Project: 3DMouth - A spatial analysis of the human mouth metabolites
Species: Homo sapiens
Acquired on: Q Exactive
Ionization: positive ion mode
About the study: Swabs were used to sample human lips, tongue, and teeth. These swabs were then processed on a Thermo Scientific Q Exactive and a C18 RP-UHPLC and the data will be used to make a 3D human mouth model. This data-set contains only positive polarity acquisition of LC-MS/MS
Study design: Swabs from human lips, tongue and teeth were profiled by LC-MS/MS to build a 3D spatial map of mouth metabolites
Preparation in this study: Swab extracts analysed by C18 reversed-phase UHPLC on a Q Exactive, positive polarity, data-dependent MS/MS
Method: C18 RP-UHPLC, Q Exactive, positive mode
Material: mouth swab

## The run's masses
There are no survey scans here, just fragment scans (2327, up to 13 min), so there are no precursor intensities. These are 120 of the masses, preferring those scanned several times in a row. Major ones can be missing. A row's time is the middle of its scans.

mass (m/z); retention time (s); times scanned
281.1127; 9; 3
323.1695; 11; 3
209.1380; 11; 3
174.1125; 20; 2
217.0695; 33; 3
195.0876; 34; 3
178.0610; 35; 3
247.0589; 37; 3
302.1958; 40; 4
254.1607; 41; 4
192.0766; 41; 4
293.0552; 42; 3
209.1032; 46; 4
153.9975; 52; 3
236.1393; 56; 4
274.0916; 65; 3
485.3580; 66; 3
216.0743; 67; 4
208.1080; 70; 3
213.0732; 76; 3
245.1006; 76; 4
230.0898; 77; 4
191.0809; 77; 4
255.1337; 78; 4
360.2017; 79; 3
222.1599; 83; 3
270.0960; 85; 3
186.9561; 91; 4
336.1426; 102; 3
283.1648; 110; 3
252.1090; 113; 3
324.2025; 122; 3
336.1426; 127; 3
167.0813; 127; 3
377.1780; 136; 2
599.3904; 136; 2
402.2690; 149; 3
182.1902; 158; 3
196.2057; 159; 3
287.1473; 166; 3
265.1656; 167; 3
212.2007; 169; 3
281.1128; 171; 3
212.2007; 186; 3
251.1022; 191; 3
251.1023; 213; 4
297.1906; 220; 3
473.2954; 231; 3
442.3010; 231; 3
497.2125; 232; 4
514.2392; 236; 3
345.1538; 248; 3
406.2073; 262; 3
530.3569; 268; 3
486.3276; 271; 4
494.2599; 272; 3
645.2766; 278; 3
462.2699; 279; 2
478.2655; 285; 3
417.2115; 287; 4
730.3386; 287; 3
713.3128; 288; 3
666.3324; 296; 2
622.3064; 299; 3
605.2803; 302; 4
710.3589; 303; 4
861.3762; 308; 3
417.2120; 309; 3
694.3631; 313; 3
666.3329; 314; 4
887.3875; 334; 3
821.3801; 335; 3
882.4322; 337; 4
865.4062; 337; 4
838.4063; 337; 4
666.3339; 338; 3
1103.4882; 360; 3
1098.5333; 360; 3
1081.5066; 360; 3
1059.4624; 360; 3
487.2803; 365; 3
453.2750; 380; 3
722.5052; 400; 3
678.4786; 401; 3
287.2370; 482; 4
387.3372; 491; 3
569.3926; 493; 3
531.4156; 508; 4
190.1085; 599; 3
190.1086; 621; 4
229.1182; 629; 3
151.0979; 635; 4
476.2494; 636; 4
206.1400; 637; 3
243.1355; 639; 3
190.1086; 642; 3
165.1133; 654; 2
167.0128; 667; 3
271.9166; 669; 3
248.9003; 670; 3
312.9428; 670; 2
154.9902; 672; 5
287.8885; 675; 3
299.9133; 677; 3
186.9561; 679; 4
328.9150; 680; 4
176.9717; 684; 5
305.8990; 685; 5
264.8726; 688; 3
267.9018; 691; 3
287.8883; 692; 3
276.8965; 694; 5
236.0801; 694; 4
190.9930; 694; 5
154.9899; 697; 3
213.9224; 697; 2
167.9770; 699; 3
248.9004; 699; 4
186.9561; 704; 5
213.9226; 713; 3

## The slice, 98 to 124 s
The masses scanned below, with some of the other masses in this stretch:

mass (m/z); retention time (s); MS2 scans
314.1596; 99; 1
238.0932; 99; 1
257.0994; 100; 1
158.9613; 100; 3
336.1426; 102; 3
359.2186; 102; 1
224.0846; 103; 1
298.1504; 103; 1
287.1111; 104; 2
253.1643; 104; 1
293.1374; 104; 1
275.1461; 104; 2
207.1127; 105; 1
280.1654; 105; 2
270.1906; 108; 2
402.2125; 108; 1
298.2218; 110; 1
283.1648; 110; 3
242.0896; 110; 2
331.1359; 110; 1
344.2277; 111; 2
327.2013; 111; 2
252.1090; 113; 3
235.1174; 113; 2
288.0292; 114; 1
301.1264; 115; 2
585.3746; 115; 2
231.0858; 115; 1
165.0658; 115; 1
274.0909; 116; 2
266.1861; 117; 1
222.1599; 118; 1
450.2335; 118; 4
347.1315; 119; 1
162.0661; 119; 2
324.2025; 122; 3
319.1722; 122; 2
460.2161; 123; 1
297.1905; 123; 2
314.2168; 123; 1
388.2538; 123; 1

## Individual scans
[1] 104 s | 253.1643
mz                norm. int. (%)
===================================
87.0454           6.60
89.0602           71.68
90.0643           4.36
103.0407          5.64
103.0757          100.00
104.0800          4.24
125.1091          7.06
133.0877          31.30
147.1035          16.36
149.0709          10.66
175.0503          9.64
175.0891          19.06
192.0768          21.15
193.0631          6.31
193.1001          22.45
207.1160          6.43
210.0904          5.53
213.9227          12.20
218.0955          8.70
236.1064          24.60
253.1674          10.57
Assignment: Tentatively 2,5,8,11,14-Pentaoxahexadecan-16-ol, COCCOCCOCCOCCOCCO or a related isomer (C11H24O6, [M+H]+). (p = 0.54). Likely class: Organooxygen compounds. A better scan would help confirm this.
Peaks: 87.0454 C4H7O2+ | 89.0602 C4H9O2+ | 103.0757 C5H11O2+ | 253.1674 precursor
Structure candidates for C11H24O6 [M+H]+, most likely first: 2,5,8,11,14-Pentaoxahexadecan-16-ol, COCCOCCOCCOCCOCCO 22% | something else 78%

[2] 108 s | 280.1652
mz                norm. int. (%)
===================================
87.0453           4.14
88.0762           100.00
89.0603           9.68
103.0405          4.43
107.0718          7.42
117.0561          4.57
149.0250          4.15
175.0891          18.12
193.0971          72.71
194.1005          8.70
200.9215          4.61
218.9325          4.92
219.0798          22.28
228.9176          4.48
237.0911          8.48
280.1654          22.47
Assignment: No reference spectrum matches. Candidate ion formulas, none certain: C14H22N3O3+ 0.19. Fragments with one fitting formula: 89.0603 C4H9O2+, 88.0762 C4H10NO+.

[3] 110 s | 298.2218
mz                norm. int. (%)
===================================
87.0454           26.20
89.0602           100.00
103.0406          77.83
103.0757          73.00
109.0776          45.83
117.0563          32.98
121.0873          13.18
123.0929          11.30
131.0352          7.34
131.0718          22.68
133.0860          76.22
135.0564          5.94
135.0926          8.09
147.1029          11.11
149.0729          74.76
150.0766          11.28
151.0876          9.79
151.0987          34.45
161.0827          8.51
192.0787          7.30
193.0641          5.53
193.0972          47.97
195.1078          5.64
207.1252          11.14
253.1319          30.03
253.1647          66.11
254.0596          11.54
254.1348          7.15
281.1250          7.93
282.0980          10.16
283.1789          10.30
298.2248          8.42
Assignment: Best ion formula, uncertain: C13H32NO6+.

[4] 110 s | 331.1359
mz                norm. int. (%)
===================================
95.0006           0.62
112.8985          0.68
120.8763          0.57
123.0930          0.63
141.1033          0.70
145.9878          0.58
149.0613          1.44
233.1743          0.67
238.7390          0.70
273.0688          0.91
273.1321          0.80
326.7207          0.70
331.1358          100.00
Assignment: Best ion formula, uncertain: C13H24NaO8+. This ion alone may not settle the call.

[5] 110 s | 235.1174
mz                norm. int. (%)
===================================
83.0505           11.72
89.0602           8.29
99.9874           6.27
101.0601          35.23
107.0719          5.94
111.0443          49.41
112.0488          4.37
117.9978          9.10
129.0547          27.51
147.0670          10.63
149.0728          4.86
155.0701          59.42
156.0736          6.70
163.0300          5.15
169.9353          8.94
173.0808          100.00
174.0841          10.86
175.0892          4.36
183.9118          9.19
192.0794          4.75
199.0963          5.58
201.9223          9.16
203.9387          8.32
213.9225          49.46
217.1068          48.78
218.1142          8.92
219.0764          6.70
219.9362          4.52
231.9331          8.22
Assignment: Likely formula C10H18O6 ([M+H]+, ion C10H19O6+). A better scan would help confirm this. (p = 0.87).
Peaks: 83.0505 C5H7O+ | 89.0602 C4H9O2+ | 101.0601 C5H9O2+ | 111.0443 C6H7O2+ | 129.0547 C6H9O3+ | 173.0808 C8H13O4+
Structure candidates for C10H18O6 [M+H]+, most likely first: bis(2-hydroxyethyl) hexanedioate, O=C(CCCCC(=O)OCCO)OCCO 33% | 6-[2-(2-hydroxyethoxy)ethoxy]-6-oxohexanoic acid, O=C(O)CCCCC(=O)OCCOCCO 3% | something else 64%

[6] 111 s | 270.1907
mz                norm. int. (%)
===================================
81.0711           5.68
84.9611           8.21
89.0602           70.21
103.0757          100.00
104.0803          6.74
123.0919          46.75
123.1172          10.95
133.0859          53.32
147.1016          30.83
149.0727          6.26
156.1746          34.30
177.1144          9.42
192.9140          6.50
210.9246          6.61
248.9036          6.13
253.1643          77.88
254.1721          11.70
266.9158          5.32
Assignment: Comes out with scan 1, and together they fit one molecule, C11H24O6, as [M+H]+ there and [M+NH4]+ here. So this ion is probably C11H28NO6+.
Peaks: 81.0711 C6H9+ | 89.0602 C4H9O2+ | 103.0757 C5H11O2+ | 123.1172 C9H15+ | 147.1016 C7H15O3+ | 156.1746 C10H22N+

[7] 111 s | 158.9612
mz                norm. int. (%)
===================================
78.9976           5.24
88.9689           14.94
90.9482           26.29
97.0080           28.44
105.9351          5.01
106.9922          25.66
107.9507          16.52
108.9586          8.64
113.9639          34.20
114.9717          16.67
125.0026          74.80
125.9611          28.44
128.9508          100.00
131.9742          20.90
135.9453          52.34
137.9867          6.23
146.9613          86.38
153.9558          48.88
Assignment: Reads as inorganic or metal-containing ion. (p = 0.80)

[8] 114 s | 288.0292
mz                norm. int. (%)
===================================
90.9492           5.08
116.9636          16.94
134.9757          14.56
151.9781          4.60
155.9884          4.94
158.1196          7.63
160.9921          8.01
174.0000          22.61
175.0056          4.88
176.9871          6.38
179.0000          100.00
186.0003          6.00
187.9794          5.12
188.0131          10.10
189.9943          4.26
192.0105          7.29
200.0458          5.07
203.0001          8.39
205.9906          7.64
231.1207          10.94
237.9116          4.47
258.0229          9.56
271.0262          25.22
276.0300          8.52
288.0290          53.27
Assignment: Probably not a sample metabolite as such: iron adduct ion, FeC10H16O6+. (p = 0.79)

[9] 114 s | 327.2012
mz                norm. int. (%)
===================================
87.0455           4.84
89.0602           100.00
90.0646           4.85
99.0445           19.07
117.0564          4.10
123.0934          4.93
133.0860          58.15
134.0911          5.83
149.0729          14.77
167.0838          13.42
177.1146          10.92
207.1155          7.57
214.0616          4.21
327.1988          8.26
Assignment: Likely heptaethylene glycol, OCCOCCOCCOCCOCCOCCOCCO (C14H30O8, [M+H]+). (p = 0.78). Likely class: Organooxygen compounds. A better scan would help confirm this.
Peaks: 89.0602 C4H9O2+ (piece *CCOCCO) | 99.0445 C5H7O2+
Structure candidates for C14H30O8 [M+H]+, most likely first: heptaethylene glycol, OCCOCCOCCOCCOCCOCCOCCO 78% | something else 22%

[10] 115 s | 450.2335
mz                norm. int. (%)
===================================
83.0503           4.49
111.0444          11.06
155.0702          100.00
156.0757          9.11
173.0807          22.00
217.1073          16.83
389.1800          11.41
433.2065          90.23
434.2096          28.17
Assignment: Tentatively 1,4,7,14,17,20-hexaoxacyclohexacosane-8,13,21,26-tetrone, O=C1CCCCC(=O)OCCOCCOC(=O)CCCCC(=O)OCCOCCO1 (C20H32O10, [M+NH4]+). (p = 0.52). Likely class: Carboxylic acids and derivatives. A better scan would help confirm this.
Peaks: 83.0503 C5H7O+ | 111.0444 C6H7O2+ | 173.0807 C8H13O4+ | 217.1073 C10H17O5+
Structure candidates for C20H32O10 [M+NH4]+, most likely first: 1,4,7,14,17,20-hexaoxacyclohexacosane-8,13,21,26-tetrone, O=C1CCCCC(=O)OCCOCCOC(=O)CCCCC(=O)OCCOCCO1 52% | something else 48%

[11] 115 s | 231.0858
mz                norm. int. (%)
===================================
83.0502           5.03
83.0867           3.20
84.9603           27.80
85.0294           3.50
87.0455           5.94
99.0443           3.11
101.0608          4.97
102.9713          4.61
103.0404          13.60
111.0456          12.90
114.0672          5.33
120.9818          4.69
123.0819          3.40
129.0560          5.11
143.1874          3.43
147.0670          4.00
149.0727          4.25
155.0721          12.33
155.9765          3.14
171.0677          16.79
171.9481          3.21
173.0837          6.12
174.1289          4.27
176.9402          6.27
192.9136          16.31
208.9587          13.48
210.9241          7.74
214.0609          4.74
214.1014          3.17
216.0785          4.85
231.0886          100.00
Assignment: Best ion formula, uncertain: C10H15O6+. Possibly formed in the source.

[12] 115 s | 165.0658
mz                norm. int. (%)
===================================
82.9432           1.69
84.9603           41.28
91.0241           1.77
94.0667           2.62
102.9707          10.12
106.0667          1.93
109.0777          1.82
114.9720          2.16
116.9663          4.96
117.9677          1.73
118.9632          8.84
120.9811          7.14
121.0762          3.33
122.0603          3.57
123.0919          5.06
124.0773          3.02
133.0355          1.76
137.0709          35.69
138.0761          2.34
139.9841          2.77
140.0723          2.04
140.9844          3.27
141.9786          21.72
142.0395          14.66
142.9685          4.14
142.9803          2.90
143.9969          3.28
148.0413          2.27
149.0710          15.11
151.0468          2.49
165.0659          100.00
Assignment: Best ion formula, uncertain: C8H9N2O2+.

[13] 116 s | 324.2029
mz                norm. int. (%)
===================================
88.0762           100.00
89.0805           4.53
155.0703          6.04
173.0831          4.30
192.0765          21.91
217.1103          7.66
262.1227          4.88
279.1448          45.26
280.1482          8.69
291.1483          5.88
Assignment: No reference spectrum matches. Candidate ion formulas, none certain: C14H30NO7+ 0.22. Fragments with one fitting formula: 88.0762 C4H10NO+.

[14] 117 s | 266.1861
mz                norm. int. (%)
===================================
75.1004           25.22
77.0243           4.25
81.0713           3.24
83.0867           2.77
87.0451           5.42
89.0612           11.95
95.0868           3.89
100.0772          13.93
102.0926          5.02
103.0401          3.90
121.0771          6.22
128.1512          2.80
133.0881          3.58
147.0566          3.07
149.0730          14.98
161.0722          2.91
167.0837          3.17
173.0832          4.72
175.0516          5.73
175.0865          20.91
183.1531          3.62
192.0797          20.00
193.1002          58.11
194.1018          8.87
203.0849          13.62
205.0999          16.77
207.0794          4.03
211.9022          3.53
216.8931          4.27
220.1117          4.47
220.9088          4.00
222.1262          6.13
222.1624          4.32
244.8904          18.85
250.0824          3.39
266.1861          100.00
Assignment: Composition C14H24N3O2+; not identified further. A better scan would help confirm this. Some main peaks are unassigned, so the spectrum may be mixed.

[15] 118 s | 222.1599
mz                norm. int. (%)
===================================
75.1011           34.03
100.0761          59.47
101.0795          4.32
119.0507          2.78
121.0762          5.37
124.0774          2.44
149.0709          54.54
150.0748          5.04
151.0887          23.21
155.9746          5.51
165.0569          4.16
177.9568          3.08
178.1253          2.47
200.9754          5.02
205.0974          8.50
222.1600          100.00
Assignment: Likely formula C12H19N3O ([M+H]+, ion C12H20N3O+). A better scan would help confirm this. (p = 0.90).
Peaks: 100.0761 C5H10NO+ | 119.0507 C8H7O+ | 121.0762 C7H9N2+ | 149.0709 C8H9N2O+ | 222.1600 precursor

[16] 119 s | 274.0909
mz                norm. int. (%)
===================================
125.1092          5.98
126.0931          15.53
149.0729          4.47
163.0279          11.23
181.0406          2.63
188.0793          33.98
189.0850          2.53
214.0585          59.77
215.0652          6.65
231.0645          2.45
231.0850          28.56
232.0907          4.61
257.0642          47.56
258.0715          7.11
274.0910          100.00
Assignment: Composition C10H13N5NaO3+; not identified further. This ion alone may not settle the call.

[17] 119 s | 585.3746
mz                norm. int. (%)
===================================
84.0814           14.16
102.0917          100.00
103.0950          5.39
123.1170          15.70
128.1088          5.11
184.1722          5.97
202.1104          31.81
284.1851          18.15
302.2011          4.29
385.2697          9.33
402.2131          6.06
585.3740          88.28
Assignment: Best ion formula, uncertain: C30H53N2O9+. (p = 0.69).
Peaks: 84.0814 C5H10N+ | 102.0917 C5H12NO+ | 123.1170 C9H15+ | 202.1104 C12H14N2O+• | 385.2697 C20H37N2O5+ | 402.2131 C19H32NO8+ | 585.3740 precursor
Structure candidates for C30H52N2O9 [M+H]+, most likely first: CC1(C)CC(OC(=O)CCC(=O)OC2CC(C)(C)N(CCOC(=O)CCC(=O)O)C(C)(C)C2)CC(C)(C)N1CCO (in silico) 10% | something else 90%

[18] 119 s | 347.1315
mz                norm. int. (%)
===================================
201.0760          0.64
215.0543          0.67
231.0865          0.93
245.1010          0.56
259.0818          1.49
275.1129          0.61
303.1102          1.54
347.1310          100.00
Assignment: Likely formula C13H24O9 ([M+Na]+, ion C13H24NaO9+). This ion alone may not settle the call. (p = 0.75).
Peaks: 201.0760 C9H13O5+ | 215.0543 C7H12NaO6+ | 231.0865 C10H15O6+ | 245.1010 C9H18NaO6+ | 259.0818 C11H15O7+ | 347.1310 precursor

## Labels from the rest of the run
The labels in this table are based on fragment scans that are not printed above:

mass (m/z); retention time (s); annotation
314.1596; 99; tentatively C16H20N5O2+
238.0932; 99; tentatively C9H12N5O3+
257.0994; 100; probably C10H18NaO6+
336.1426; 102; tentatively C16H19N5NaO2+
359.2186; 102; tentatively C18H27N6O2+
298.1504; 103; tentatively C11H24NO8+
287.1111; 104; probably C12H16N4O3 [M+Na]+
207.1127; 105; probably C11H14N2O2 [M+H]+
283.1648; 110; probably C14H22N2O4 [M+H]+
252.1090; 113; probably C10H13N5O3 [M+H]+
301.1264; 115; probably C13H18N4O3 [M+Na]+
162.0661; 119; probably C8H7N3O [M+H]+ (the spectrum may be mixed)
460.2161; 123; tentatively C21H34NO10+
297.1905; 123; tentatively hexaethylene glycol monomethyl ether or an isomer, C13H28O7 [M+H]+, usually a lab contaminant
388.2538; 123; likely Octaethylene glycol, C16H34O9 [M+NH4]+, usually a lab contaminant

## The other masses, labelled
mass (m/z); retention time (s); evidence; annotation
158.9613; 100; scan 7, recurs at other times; probably an inorganic or metal-containing ion (perhaps background, or a peak's tail)
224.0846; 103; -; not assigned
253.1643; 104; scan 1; tentatively 2,5,8,11,14-Pentaoxahexadecan-16-ol or an isomer, C11H24O6 [M+H]+, usually a lab contaminant
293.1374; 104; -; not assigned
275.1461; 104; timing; probably [M+Na]+ of the molecule that gives 253.1643 (tentatively 2,5,8,11,14-Pentaoxahexadecan-16-ol or an isomer), usually a lab contaminant
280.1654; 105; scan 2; not assigned
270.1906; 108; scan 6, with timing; probably [M+NH4]+ of the molecule that gives 253.1643 (tentatively 2,5,8,11,14-Pentaoxahexadecan-16-ol or an isomer), usually a lab contaminant
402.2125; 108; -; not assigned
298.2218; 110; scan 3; tentatively C13H32NO6+, in a PEG-type series, so probably a contaminant
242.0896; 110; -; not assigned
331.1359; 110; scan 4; tentatively C13H24NaO8+
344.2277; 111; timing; probably [M+NH4]+ of the molecule that gives 327.2013 (likely heptaethylene glycol), usually a lab contaminant
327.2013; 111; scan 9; likely heptaethylene glycol, C14H30O8 [M+H]+, usually a lab contaminant
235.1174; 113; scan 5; probably C10H18O6 [M+H]+
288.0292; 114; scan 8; probably an iron adduct ion
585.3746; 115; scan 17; tentatively C30H53N2O9+
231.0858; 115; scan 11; tentatively C10H15O6+
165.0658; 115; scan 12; tentatively C8H9N2O2+
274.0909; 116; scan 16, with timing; probably [M+Na]+ of the molecule that gives 252.1090 (C10H13N5O3)
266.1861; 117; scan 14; probably C14H24N3O2+ (the spectrum may be mixed)
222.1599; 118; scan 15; probably C12H19N3O [M+H]+
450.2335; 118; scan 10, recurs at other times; tentatively 1,4,7,14,17,20-hexaoxacyclohexacosane-8,13,21,26-tetrone, C20H32O10 [M+NH4]+, usually a lab contaminant (perhaps background, or a peak's tail)
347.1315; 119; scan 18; probably C13H24O9 [M+Na]+
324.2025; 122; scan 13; not assigned
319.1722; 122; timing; probably [M+Na]+ of the molecule that gives 297.1905 (tentatively hexaethylene glycol monomethyl ether or an isomer), usually a lab contaminant
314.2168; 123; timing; probably [M+NH4]+ of the molecule that gives 297.1905 (tentatively hexaethylene glycol monomethyl ether or an isomer), usually a lab contaminant

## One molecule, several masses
- At 104 s, 3 masses probably come from one molecule, tentatively 2,5,8,11,14-Pentaoxahexadecan-16-ol or an isomer (C11H24O6), usually a lab contaminant: 253.1643 [M+H]+, 275.1461 [M+Na]+ and 270.1906 [M+NH4]+.
- At 111 s, 2 masses probably come from one molecule, likely heptaethylene glycol (C14H30O8), usually a lab contaminant: 327.2013 [M+H]+ and 344.2277 [M+NH4]+.
- At 113 s, 2 masses probably come from one molecule, C10H13N5O3: 252.1090 [M+H]+ and 274.0909 [M+Na]+.
- At 123 s, 3 masses probably come from one molecule, tentatively hexaethylene glycol monomethyl ether or an isomer (C13H28O7), usually a lab contaminant: 297.1905 [M+H]+, 319.1722 [M+Na]+ and 314.2168 [M+NH4]+.